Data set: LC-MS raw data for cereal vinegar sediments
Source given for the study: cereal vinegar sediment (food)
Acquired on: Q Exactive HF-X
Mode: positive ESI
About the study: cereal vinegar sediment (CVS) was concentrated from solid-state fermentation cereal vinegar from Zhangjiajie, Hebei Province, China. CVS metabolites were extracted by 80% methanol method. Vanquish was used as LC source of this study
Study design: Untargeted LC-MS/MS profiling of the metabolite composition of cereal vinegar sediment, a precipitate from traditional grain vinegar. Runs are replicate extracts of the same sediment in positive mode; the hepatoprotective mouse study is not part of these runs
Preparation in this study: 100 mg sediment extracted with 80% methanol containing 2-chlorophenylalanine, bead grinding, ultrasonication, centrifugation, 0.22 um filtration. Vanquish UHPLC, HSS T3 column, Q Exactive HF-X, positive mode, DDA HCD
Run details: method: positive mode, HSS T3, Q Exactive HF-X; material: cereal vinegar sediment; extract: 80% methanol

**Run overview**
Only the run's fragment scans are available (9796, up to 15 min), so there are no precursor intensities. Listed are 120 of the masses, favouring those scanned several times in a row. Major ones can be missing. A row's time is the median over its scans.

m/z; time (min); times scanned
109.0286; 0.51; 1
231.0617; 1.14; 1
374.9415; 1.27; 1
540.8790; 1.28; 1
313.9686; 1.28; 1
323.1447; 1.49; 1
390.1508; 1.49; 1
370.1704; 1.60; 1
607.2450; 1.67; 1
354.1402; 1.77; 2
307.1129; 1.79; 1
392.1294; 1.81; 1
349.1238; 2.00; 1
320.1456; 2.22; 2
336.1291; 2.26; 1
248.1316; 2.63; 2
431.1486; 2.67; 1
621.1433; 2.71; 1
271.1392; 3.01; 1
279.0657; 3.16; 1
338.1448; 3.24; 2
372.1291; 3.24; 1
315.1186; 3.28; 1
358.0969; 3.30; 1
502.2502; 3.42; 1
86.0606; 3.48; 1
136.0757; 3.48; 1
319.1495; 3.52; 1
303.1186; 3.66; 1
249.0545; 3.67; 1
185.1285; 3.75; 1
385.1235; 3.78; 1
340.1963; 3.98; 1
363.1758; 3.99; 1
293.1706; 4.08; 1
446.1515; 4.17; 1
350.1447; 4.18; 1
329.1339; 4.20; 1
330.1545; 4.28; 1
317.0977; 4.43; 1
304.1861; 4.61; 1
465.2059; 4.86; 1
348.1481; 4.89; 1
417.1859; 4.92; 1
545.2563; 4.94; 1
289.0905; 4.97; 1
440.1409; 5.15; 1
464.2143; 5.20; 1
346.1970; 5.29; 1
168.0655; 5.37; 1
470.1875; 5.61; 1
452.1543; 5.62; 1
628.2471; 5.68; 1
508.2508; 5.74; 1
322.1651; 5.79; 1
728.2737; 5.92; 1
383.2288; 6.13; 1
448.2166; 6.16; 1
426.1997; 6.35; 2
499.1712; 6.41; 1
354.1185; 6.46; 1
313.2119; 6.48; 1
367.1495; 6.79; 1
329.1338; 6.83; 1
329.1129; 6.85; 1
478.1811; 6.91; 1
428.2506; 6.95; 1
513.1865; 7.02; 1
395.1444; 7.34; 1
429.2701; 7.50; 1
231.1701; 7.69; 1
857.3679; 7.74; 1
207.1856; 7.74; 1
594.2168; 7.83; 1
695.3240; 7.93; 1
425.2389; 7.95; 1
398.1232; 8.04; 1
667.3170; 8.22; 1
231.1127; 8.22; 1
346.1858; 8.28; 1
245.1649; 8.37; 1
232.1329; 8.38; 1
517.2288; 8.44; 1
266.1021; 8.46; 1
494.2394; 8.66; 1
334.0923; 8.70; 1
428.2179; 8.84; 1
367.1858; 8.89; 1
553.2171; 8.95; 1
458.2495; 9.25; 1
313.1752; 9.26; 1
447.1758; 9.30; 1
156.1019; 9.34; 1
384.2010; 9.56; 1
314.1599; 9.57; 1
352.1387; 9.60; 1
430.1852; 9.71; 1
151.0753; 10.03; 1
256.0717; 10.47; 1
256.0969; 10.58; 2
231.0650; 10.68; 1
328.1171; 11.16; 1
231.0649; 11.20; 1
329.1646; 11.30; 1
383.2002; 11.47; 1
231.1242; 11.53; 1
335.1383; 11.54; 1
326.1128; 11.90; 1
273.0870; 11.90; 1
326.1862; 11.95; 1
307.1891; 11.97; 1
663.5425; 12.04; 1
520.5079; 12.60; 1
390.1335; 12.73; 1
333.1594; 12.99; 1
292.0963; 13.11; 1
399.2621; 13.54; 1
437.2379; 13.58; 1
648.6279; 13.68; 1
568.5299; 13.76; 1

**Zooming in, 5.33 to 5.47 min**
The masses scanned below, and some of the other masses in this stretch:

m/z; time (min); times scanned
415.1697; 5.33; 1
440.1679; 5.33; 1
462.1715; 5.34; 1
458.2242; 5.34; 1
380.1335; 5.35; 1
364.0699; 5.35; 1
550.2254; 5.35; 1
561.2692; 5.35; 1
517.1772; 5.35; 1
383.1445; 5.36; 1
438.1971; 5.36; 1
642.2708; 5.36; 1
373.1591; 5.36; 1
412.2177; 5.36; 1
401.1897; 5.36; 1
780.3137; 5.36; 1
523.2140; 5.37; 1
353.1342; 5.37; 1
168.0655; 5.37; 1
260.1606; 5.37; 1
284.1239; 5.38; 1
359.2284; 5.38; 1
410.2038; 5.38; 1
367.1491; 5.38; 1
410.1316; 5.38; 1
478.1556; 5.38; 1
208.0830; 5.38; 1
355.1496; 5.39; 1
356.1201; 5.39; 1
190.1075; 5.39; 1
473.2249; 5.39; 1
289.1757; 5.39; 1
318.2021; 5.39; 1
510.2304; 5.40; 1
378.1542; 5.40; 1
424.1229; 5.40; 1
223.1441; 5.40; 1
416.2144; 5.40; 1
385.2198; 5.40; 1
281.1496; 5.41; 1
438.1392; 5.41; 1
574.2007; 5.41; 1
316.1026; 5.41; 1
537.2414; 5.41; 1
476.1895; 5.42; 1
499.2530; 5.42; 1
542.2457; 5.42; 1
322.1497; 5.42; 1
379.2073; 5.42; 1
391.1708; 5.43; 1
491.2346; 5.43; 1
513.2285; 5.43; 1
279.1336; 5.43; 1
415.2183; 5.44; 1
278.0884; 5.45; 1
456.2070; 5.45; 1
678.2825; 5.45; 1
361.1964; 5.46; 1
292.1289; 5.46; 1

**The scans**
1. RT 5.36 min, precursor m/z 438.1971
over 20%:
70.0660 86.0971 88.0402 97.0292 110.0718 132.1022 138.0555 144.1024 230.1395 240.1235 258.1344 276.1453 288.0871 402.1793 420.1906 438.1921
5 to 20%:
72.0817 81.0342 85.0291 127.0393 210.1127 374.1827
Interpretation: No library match. No confident formula. Precursor loses CH2O2 + H2O to 374.1827, C6H10O5 to 276.1453, C6H12O6 to 258.1344. Small ions: 144.1024 C7H14NO2+, 138.0555 C7H8NO2+, 132.1022 C6H14NO2+, 127.0393 C6H7O3+, 110.0718 C5H8N3+, 97.0292 C5H5O2+, 88.0402 C3H6NO2+, 86.0971 C5H12N+, 85.0291 C4H5O2+, 81.0342 C5H5O+, 72.0817 C4H10N+, 70.0660 C4H8N+.

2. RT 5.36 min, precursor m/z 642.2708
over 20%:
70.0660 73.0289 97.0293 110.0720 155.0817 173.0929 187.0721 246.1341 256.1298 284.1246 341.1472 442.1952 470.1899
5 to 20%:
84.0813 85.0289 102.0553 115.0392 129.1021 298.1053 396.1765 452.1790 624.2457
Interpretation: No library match. No confident formula. Small ions: 173.0929 C7H13N2O3+, 115.0392 C5H7O3+, 110.0720 C5H8N3+, 102.0553 C4H8NO2+, 97.0293 C5H5O2+, 85.0289 C4H5O2+, 84.0813 C5H10N+, 73.0289 C3H5O2+, 70.0660 C4H8N+.

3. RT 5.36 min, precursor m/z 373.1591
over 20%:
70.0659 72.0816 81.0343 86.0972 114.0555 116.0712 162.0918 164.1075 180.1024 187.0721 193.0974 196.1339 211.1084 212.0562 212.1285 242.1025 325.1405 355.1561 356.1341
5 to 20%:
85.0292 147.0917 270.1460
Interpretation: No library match. Tentative formulas, best first: C16H25N2O8+ 0.36; C15H22N6NaO4+ 0.10. Precursor loses NH3 to 356.1341, C6H10O5 to 211.1084, C6H12O6 to 193.0974. Small ions: 164.1075 C10H14NO+, 147.0917 C9H11N2+, 116.0712 C5H10NO2+, 114.0555 C5H8NO2+, 86.0972 C5H12N+, 85.0292 C4H5O2+, 81.0343 C5H5O+, 72.0816 C4H10N+, 70.0659 C4H8N+.

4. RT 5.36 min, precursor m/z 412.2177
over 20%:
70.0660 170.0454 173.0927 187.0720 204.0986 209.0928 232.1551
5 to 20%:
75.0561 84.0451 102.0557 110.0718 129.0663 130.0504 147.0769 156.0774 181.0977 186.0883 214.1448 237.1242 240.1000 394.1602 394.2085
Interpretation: Tentative composition C17H34NO10+. This scan alone may not settle the call.

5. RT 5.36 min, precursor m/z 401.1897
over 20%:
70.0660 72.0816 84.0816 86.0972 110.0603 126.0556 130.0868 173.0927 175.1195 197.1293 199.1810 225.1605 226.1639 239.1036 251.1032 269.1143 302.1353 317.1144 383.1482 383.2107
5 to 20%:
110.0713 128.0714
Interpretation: C16H30N2NaO8+; most likely C16H30N2O8 as [M+Na]+. No structure assigned. Another ion of the same compound would help confirm this. Estimated probability 0.84.
Annotated peaks: m/z 70.0660 C4H8N+ | m/z 72.0816 C4H10N+ | m/z 84.0816 C5H10N+ | m/z 86.0972 C5H12N+ | m/z 110.0603 C6H8NO+ | m/z 126.0556 C6H8NO2+ | m/z 128.0714 C6H10NO2+ | m/z 130.0868 C6H12NO2+ | m/z 173.0927 C7H13N2O3+ | m/z 197.1293 C10H17N2O2+ | m/z 199.1810 C11H23N2O+ | m/z 225.1605 C12H21N2O2+ loss of C4H9NaO6

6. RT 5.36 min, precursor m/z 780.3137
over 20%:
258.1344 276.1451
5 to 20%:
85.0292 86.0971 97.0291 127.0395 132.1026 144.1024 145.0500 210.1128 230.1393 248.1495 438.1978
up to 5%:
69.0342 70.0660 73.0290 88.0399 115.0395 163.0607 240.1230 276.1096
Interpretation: C30H54NO22+; most likely C30H53NO22 as [M+H]+. No structure assigned. Estimated probability 0.87.
Annotated peaks: m/z 69.0342 C4H5O+ | m/z 73.0290 C3H5O2+ | m/z 85.0292 C4H5O2+ | m/z 86.0971 C5H12N+ | m/z 88.0399 C3H6NO2+ | m/z 97.0291 C5H5O2+ | m/z 127.0395 C6H7O3+ | m/z 132.1026 C6H14NO2+ | m/z 144.1024 C7H14NO2+ | m/z 145.0500 C6H9O4+ | m/z 210.1128 C11H16NO3+ | m/z 230.1393 C11H20NO4+ | m/z 248.1495 C11H22NO5+ | m/z 258.1344 C12H20NO5+ | m/z 276.1451 C12H22NO6+ | m/z 438.1978 C18H32NO11+

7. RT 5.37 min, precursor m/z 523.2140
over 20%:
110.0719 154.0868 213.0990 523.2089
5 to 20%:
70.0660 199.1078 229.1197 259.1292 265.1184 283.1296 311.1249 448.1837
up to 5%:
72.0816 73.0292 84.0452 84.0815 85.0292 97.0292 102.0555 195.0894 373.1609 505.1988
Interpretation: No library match. No confident formula. Small ions: 154.0868 C8H12NO2+, 110.0719 C5H8N3+, 70.0660 C4H8N+.

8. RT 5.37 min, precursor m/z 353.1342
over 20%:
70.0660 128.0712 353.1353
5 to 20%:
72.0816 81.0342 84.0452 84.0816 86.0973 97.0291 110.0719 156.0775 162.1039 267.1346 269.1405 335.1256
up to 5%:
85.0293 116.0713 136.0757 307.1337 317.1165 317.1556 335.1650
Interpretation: Tentative composition C16H21N2O7+. The call may need more than this one scan. Estimated probability 0.58.
Annotated peaks: m/z 70.0660 C4H8N+ | m/z 72.0816 C4H10N+ | m/z 81.0342 C5H5O+ | m/z 84.0452 C4H6NO+ | m/z 84.0816 C5H10N+ | m/z 85.0293 C4H5O2+ | m/z 86.0973 C5H12N+ | m/z 97.0291 C5H5O2+ | m/z 116.0713 C5H10NO2+ | m/z 128.0712 C6H10NO2+ | m/z 136.0757 C8H10NO+ | m/z 162.1039 C11H14O+• | m/z 267.1346 C13H19N2O4+ loss of C3H2O3 | m/z 269.1405 C14H21O5+ loss of C2N2O2 | m/z 335.1256 C16H19N2O6+ loss of H2O | m/z 353.1353 C16H21N2O7+ (precursor)

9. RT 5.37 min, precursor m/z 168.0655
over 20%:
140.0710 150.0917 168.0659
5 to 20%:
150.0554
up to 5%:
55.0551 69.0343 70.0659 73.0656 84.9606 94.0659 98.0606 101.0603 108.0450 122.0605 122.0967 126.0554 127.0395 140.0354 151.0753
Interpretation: The ion is C8H10NO3+. Estimated probability 1.00.
Annotated peaks: m/z 69.0343 C4H5O+ loss of C4H5NO2 | m/z 101.0603 C5H9O2+ loss of C3HNO | m/z 122.0605 C7H8NO+ loss of CH2O2 | m/z 126.0554 C6H8NO2+ loss of C2H2O | m/z 140.0354 C6H6NO3+ loss of C2H4 | m/z 140.0710 C7H10NO2+ loss of CO | m/z 150.0554 C8H8NO2+ loss of H2O | m/z 168.0659 C8H10NO3+ (precursor)

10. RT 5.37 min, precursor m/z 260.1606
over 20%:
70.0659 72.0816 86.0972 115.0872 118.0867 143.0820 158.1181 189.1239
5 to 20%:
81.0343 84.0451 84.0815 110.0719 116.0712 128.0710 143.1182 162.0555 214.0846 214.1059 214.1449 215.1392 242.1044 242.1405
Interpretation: C11H22N3O4+; most likely C11H21N3O4 as [M+H]+. No structure assigned. Estimated probability 0.94.
Annotated peaks: m/z 70.0659 C4H8N+ loss of C7H14N2O4 | m/z 72.0816 C4H10N+ loss of C7H12N2O4 | m/z 81.0343 C5H5O+ loss of C6H17N3O3 | m/z 84.0451 C4H6NO+ loss of C7H16N2O3 | m/z 84.0815 C5H10N+ loss of C6H12N2O4 | m/z 86.0972 C5H12N+ loss of C6H10N2O4 | m/z 110.0719 C5H8N3+ loss of C6H14O4 | m/z 115.0872 C5H11N2O+ loss of C6H11NO3 | m/z 116.0712 C5H10NO2+ loss of C6H12N2O2 | m/z 118.0867 C5H12NO2+ loss of C6H10N2O2 | m/z 128.0710 C6H10NO2+ loss of C5H12N2O2 | m/z 143.0820 C6H11N2O2+ loss of C5H11NO2 | m/z 143.1182 C7H15N2O+ loss of C4H7NO3 | m/z 158.1181 C8H16NO2+ loss of C3H6N2O2 | m/z 189.1239 C8H17N2O3+ loss of C3H5NO | m/z 215.1392 C10H19N2O3+ loss of CH3NO

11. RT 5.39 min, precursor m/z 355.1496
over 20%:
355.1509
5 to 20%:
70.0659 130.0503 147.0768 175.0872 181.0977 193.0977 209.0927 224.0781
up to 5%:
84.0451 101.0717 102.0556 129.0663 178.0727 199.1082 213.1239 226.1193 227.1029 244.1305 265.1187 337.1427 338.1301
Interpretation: Tentative composition C16H23N2O7+. Estimated probability 0.90. Class: Carboxylic acids and derivatives.
Annotated peaks: m/z 70.0659 C4H8N+ | m/z 84.0451 C4H6NO+ | m/z 101.0717 C4H9N2O+ | m/z 102.0556 C4H8NO2+ | m/z 129.0663 C5H9N2O2+ | m/z 130.0503 C5H8NO3+ | m/z 147.0768 C5H11N2O3+ | m/z 175.0872 C10H11N2O+ loss of C6H12O6 | m/z 178.0727 C6H12NO5+ loss of C10H11NO2 | m/z 181.0977 C9H13N2O2+ loss of C7H10O5 | m/z 193.0977 C10H13N2O2+ loss of C6H10O5 | m/z 199.1082 C9H15N2O3+ loss of C7H8O4 | m/z 209.0927 C10H13N2O3+ loss of C6H10O4 | m/z 213.1239 C10H17N2O3+ loss of C6H6O4 | m/z 224.0781 C7H14NO7+ loss of C9H9N | m/z 227.1029 C10H15N2O4+ loss of C6H8O3 | m/z 265.1187 C13H17N2O4+ loss of C3H6O3 | m/z 355.1509 C16H23N2O7+ (precursor)

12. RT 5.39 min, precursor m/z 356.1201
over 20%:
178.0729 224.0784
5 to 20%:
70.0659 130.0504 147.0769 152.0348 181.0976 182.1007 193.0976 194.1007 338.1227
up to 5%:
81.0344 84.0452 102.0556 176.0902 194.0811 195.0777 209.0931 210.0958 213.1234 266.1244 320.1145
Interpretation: C13H18N5O7+; most likely C13H17N5O7 as [M+H]+. No structure assigned. Estimated probability 0.95.
Annotated peaks: m/z 70.0659 C4H8N+ | m/z 81.0344 C5H5O+ | m/z 84.0452 C4H6NO+ | m/z 102.0556 C4H8NO2+ | m/z 130.0504 C5H8NO3+ | m/z 147.0769 C5H11N2O3+ | m/z 152.0348 C7H6NO3+ | m/z 178.0729 C7H8N5O+ loss of C6H10O6 | m/z 181.0976 C9H13N2O2+ loss of C4H5N3O5 | m/z 193.0976 C10H13N2O2+ loss of C3H5N3O5 | m/z 194.0811 C10H12NO3+ loss of C3H6N4O4 | m/z 195.0777 C9H11N2O3+ loss of C4H7N3O4 | m/z 209.0931 C10H13N2O3+ loss of C3H5N3O4 | m/z 224.0784 C8H10N5O3+ loss of C5H8O4

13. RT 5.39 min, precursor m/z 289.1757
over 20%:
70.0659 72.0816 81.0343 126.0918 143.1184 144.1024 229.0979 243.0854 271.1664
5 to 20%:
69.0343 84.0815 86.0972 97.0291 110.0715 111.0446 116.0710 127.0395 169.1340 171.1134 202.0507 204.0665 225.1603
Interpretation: C13H25N2O5+; most likely C13H24N2O5 as [M+H]+. No structure assigned. Estimated probability 0.80.
Annotated peaks: m/z 69.0343 C4H5O+ | m/z 70.0659 C4H8N+ | m/z 72.0816 C4H10N+ | m/z 81.0343 C5H5O+ | m/z 84.0815 C5H10N+ | m/z 86.0972 C5H12N+ | m/z 97.0291 C5H5O2+ loss of C8H20N2O3 | m/z 111.0446 C6H7O2+ loss of C7H18N2O3 | m/z 116.0710 C5H10NO2+ loss of C8H15NO3 | m/z 126.0918 C7H12NO+ loss of C6H13NO4 | m/z 127.0395 C6H7O3+ loss of C7H18N2O2 | m/z 143.1184 C7H15N2O+ loss of C6H10O4 | m/z 144.1024 C7H14NO2+ loss of C6H11NO3 | m/z 169.1340 C9H17N2O+ loss of C4H8O4 | m/z 171.1134 C8H15N2O2+ loss of C5H10O3 | m/z 225.1603 C12H21N2O2+ loss of CH2O2 + H2O | m/z 271.1664 C13H23N2O4+ loss of H2O

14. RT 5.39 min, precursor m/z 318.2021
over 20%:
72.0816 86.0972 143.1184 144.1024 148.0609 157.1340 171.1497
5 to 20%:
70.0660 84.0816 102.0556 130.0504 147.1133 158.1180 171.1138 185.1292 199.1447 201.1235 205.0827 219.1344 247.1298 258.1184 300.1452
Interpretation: C14H28N3O5+; most likely C14H27N3O5 as [M+H]+. No structure assigned. Estimated probability 0.95.
Annotated peaks: m/z 70.0660 C4H8N+ | m/z 72.0816 C4H10N+ | m/z 84.0816 C5H10N+ | m/z 86.0972 C5H12N+ | m/z 102.0556 C4H8NO2+ | m/z 130.0504 C5H8NO3+ loss of C9H20N2O2 | m/z 143.1184 C7H15N2O+ loss of C7H13NO4 | m/z 144.1024 C7H14NO2+ loss of C7H14N2O3 | m/z 147.1133 C6H15N2O2+ loss of C8H13NO3 | m/z 148.0609 C5H10NO4+ loss of C9H18N2O | m/z 157.1340 C8H17N2O+ loss of C6H11NO4 | m/z 158.1180 C8H16NO2+ loss of C6H12N2O3 | m/z 171.1138 C8H15N2O2+ loss of C6H13NO3 | m/z 171.1497 C9H19N2O+ loss of C5H9NO4 | m/z 185.1292 C9H17N2O2+ loss of C5H11NO3 | m/z 199.1447 C10H19N2O2+ loss of C4H9NO3 | m/z 201.1235 C9H17N2O3+ loss of C5H11NO2 | m/z 205.0827 C7H13N2O5+ loss of C7H15N | m/z 219.1344 C9H19N2O4+ loss of C5H9NO | m/z 247.1298 C10H19N2O5+ loss of C4H9N

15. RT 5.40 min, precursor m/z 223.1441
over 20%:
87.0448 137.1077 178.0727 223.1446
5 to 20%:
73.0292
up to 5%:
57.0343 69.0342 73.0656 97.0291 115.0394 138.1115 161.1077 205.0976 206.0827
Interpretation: The ion is C12H19N2O2+. Estimated probability 0.97.
Annotated peaks: m/z 73.0292 C3H5O2+ loss of C9H14N2 | m/z 87.0448 C4H7O2+ loss of C8H12N2 | m/z 137.1077 C8H13N2+ loss of C4H6O2 | m/z 223.1446 C12H19N2O2+ (precursor)

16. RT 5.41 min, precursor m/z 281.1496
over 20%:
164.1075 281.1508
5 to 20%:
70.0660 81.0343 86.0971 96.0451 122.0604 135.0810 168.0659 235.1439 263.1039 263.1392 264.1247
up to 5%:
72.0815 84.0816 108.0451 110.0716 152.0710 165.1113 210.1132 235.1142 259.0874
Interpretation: The ion is C14H21N2O4+. Estimated probability 0.98. Class: Carboxylic acids and derivatives.
Annotated peaks: m/z 70.0660 C4H8N+ | m/z 81.0343 C5H5O+ | m/z 86.0971 C5H12N+ loss of C9H9NO4 | m/z 96.0451 C5H6NO+ loss of C9H15NO3 | m/z 108.0451 C6H6NO+ loss of C8H15NO3 | m/z 122.0604 C7H8NO+ loss of C7H13NO3 | m/z 135.0810 C9H11O+ loss of C5H10N2O3 | m/z 164.1075 C10H14NO+ loss of C4H7NO3 | m/z 168.0659 C8H10NO3+ loss of C6H11NO | m/z 263.1392 C14H19N2O3+ loss of H2O | m/z 264.1247 C14H18NO4+ loss of NH3 | m/z 281.1508 C14H21N2O4+ (precursor)

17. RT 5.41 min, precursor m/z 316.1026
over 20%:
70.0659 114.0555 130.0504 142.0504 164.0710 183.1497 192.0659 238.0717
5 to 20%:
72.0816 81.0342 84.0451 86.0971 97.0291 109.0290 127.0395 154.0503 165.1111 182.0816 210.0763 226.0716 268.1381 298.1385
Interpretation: The ion is C13H18NO8+. Estimated probability 0.98.
Annotated peaks: m/z 70.0659 C4H8N+ | m/z 72.0816 C4H10N+ | m/z 81.0342 C5H5O+ | m/z 84.0451 C4H6NO+ | m/z 86.0971 C5H12N+ | m/z 97.0291 C5H5O2+ | m/z 109.0290 C6H5O2+ | m/z 114.0555 C5H8NO2+ | m/z 127.0395 C6H7O3+ loss of C7H11NO5 | m/z 130.0504 C5H8NO3+ loss of C8H10O5 | m/z 142.0504 C6H8NO3+ loss of C7H10O5 | m/z 154.0503 C7H8NO3+ loss of C6H10O5 | m/z 164.0710 C9H10NO2+ loss of C4H8O6 | m/z 182.0816 C9H12NO3+ loss of C4H6O5 | m/z 192.0659 C10H10NO3+ loss of C3H8O5 | m/z 210.0763 C10H12NO4+ loss of C3H6O4 | m/z 226.0716 C10H12NO5+ loss of C3H6O3 | m/z 238.0717 C11H12NO5+ loss of C2H6O3

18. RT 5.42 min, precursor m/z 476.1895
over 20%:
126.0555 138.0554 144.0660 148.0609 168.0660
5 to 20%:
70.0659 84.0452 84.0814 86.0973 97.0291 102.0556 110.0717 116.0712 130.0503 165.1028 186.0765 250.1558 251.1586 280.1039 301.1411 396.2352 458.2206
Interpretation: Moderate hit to (anNAM)-Ae, CC(=O)NC1C2OCC(O2)C(O)C1OC(C)C(=O)NC(C)C(=O)NC(CCC(=O)O)C(=O)O; C19H29N3O11 as [M+H]+. The formula is firmer than the structure. Compound class: Carboxylic acids and derivatives.
Annotated peaks: m/z 84.0814 C5H10N+ | m/z 102.0556 C4H8NO2+ | m/z 116.0712 C5H10NO2+ | m/z 126.0555 C6H8NO2+ | m/z 130.0503 C5H8NO3+ | m/z 138.0554 C7H8NO2+ | m/z 144.0660 C6H10NO3+ | m/z 148.0609 C5H10NO4+ | m/z 168.0660 C8H10NO3+ | m/z 186.0765 C8H12NO4+ | m/z 301.1411 C13H21N2O6+ loss of C6H9NO5

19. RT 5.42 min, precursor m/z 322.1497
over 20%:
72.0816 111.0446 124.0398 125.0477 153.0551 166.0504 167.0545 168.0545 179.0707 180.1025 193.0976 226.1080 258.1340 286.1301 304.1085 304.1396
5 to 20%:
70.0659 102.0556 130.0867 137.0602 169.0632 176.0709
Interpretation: C13H24NO8+; most likely C13H23NO8 as [M+H]+. No structure assigned. Estimated probability 0.98.
Annotated peaks: m/z 70.0659 C4H8N+ | m/z 72.0816 C4H10N+ | m/z 102.0556 C4H8NO2+ | m/z 111.0446 C6H7O2+ | m/z 124.0398 C6H6NO2+ | m/z 125.0477 C6H7NO2+• | m/z 130.0867 C6H12NO2+ loss of C7H12O6 | m/z 137.0602 C8H9O2+ | m/z 153.0551 C8H9O3+ | m/z 166.0504 C8H8NO3+ | m/z 176.0709 C10H10NO2+ | m/z 179.0707 C10H11O3+ | m/z 180.1025 C10H14NO2+ | m/z 226.1080 C11H16NO4+ | m/z 258.1340 C12H20NO5+ loss of CH2O2 + H2O | m/z 286.1301 C13H20NO6+ loss of 2 H2O | m/z 304.1396 C13H22NO7+ loss of H2O

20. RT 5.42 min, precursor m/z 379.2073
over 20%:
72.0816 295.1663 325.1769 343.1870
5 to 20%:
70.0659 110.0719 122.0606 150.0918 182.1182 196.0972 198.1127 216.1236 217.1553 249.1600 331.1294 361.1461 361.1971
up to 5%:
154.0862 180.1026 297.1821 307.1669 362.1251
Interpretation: Appears at about the same time as scan 5, and together they fit one molecule, C16H30N2O8, as [M+Na]+ there and [M+H]+ here. So this ion is probably C16H31N2O8+.
Annotated peaks: m/z 70.0659 C4H8N+ | m/z 72.0816 C4H10N+ | m/z 122.0606 C7H8NO+ | m/z 150.0918 C9H12NO+ | m/z 180.1026 C10H14NO2+ | m/z 182.1182 C10H16NO2+ loss of C6H15NO6 | m/z 196.0972 C10H14NO3+ | m/z 198.1127 C10H16NO3+ loss of C6H15NO5 | m/z 216.1236 C10H18NO4+ loss of C6H13NO4 | m/z 217.1553 C10H21N2O3+ loss of C6H10O5 | m/z 249.1600 C14H21N2O2+ | m/z 295.1663 C15H23N2O4+ | m/z 297.1821 C15H25N2O4+ | m/z 307.1669 C16H23N2O4+ | m/z 325.1769 C16H25N2O5+ loss of 3 H2O | m/z 343.1870 C16H27N2O6+ loss of 2 H2O

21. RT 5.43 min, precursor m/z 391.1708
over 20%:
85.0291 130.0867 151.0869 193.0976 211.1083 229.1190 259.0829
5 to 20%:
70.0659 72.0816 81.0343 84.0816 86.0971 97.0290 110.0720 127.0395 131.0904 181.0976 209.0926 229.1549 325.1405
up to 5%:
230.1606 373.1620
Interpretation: C16H27N2O9+; most likely C16H26N2O9 as [M+H]+. No structure assigned. Estimated probability 0.97.
Annotated peaks: m/z 70.0659 C4H8N+ | m/z 72.0816 C4H10N+ | m/z 81.0343 C5H5O+ | m/z 84.0816 C5H10N+ | m/z 85.0291 C4H5O2+ | m/z 86.0971 C5H12N+ | m/z 97.0290 C5H5O2+ | m/z 127.0395 C6H7O3+ | m/z 130.0867 C6H12NO2+ | m/z 151.0869 C8H11N2O+ | m/z 181.0976 C9H13N2O2+ | m/z 193.0976 C10H13N2O2+ loss of C6H14O7 | m/z 209.0926 C10H13N2O3+ loss of C6H14O6 | m/z 211.1083 C10H15N2O3+ loss of C6H12O6 | m/z 229.1190 C10H17N2O4+ loss of C6H10O5 | m/z 229.1549 C11H21N2O3+ loss of C5H6O6 | m/z 259.0829 C11H15O7+ loss of C5H12N2O2 | m/z 325.1405 C15H21N2O6+ | m/z 373.1620 C16H25N2O8+ loss of H2O

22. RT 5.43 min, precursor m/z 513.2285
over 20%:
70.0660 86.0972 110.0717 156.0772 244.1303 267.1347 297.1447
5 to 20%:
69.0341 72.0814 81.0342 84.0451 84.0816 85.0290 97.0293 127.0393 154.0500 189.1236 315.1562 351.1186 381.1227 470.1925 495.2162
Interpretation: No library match. No confident formula. Precursor loses C12H20O10 to 189.1236. Small ions: 156.0772 C6H10N3O2+, 127.0393 C6H7O3+, 110.0717 C5H8N3+, 97.0293 C5H5O2+, 86.0972 C5H12N+, 85.0290 C4H5O2+, 84.0816 C5H10N+, 84.0451 C4H6NO+, 81.0342 C5H5O+, 72.0814 C4H10N+, 70.0660 C4H8N+, 69.0341 C4H5O+.

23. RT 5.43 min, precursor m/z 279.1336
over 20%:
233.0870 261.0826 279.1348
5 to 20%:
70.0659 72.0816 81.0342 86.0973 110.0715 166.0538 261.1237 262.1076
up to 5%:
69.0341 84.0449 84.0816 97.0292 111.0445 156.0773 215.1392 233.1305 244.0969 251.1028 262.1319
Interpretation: Tentative composition C14H19N2O4+. Another ion of the same compound would help confirm this. Estimated probability 0.88.
Annotated peaks: m/z 69.0341 C4H5O+ | m/z 70.0659 C4H8N+ | m/z 72.0816 C4H10N+ | m/z 81.0342 C5H5O+ loss of C9H14N2O3 | m/z 84.0449 C4H6NO+ loss of C10H13NO3 | m/z 84.0816 C5H10N+ loss of C9H9NO4 | m/z 86.0973 C5H12N+ loss of C9H7NO4 | m/z 97.0292 C5H5O2+ loss of C9H14N2O2 | m/z 111.0445 C6H7O2+ loss of C8H12N2O2 | m/z 166.0538 C11H6N2+• | m/z 233.1305 C13H17N2O2+ loss of CH2O2 | m/z 244.0969 C14H14NO3+ loss of H2O + NH3 | m/z 251.1028 C12H15N2O4+ loss of C2H4 | m/z 261.1237 C14H17N2O3+ loss of H2O | m/z 262.1076 C14H16NO4+ loss of NH3 | m/z 279.1348 C14H19N2O4+ (precursor)

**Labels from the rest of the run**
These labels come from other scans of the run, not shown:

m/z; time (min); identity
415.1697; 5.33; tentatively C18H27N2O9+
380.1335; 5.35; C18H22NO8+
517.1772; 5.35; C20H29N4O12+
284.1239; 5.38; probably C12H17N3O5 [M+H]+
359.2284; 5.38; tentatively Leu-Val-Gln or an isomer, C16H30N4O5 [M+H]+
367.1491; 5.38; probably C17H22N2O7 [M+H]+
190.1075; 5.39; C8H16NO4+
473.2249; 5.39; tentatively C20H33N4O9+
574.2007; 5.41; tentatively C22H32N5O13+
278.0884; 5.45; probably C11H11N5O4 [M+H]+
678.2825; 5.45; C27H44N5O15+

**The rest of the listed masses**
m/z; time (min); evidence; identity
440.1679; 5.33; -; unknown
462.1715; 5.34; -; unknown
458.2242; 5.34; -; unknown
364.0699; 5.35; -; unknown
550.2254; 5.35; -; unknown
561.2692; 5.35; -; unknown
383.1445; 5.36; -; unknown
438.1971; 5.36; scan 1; unknown
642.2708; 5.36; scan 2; unknown
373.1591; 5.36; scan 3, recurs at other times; unknown (perhaps background, or a peak's tail)
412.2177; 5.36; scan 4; tentatively C17H34NO10+
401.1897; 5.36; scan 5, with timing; probably [M+Na]+ of the molecule that gives 379.2073 (C16H30N2O8)
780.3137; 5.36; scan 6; probably C30H53NO22 [M+H]+
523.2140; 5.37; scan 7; unknown
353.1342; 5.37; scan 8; tentatively C16H21N2O7+
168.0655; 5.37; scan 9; C8H10NO3+
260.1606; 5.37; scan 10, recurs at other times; probably C11H21N3O4 [M+H]+ (perhaps background, or a peak's tail)
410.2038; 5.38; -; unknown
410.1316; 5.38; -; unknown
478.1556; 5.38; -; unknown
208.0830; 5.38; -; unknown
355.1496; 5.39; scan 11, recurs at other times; tentatively C16H23N2O7+ (perhaps background, or a peak's tail)
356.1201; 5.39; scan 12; probably C13H17N5O7 [M+H]+
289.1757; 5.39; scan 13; probably C13H24N2O5 [M+H]+
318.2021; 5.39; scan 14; probably C14H27N3O5 [M+H]+
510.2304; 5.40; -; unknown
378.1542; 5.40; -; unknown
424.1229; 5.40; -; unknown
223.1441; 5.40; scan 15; C12H19N2O2+
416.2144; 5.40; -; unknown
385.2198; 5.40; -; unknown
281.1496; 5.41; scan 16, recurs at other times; C14H21N2O4+ (perhaps background, or a peak's tail)
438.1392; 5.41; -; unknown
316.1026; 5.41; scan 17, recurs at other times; C13H18NO8+ (perhaps background, or a peak's tail)
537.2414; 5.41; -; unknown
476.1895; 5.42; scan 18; tentatively (anNAM)-Ae or an isomer, C19H29N3O11 [M+H]+
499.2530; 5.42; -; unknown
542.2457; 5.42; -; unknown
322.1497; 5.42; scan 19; probably C13H23NO8 [M+H]+
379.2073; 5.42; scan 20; probably C16H30N2O8 [M+H]+
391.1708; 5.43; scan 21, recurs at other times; probably C16H26N2O9 [M+H]+ (perhaps background, or a peak's tail)
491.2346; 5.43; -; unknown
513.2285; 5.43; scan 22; unknown
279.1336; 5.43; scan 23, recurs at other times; tentatively C14H19N2O4+ (perhaps background, or a peak's tail)
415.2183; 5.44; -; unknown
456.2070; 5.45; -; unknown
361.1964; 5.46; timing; probably [M+H-H2O]+ of the molecule that gives 379.2073 (C16H30N2O8)
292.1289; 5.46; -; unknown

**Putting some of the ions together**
- At 5.42 min, 3 masses probably come from one molecule, C16H30N2O8: 379.2073 [M+H]+, 401.1897 [M+Na]+ and 361.1964 [M+H-H2O]+.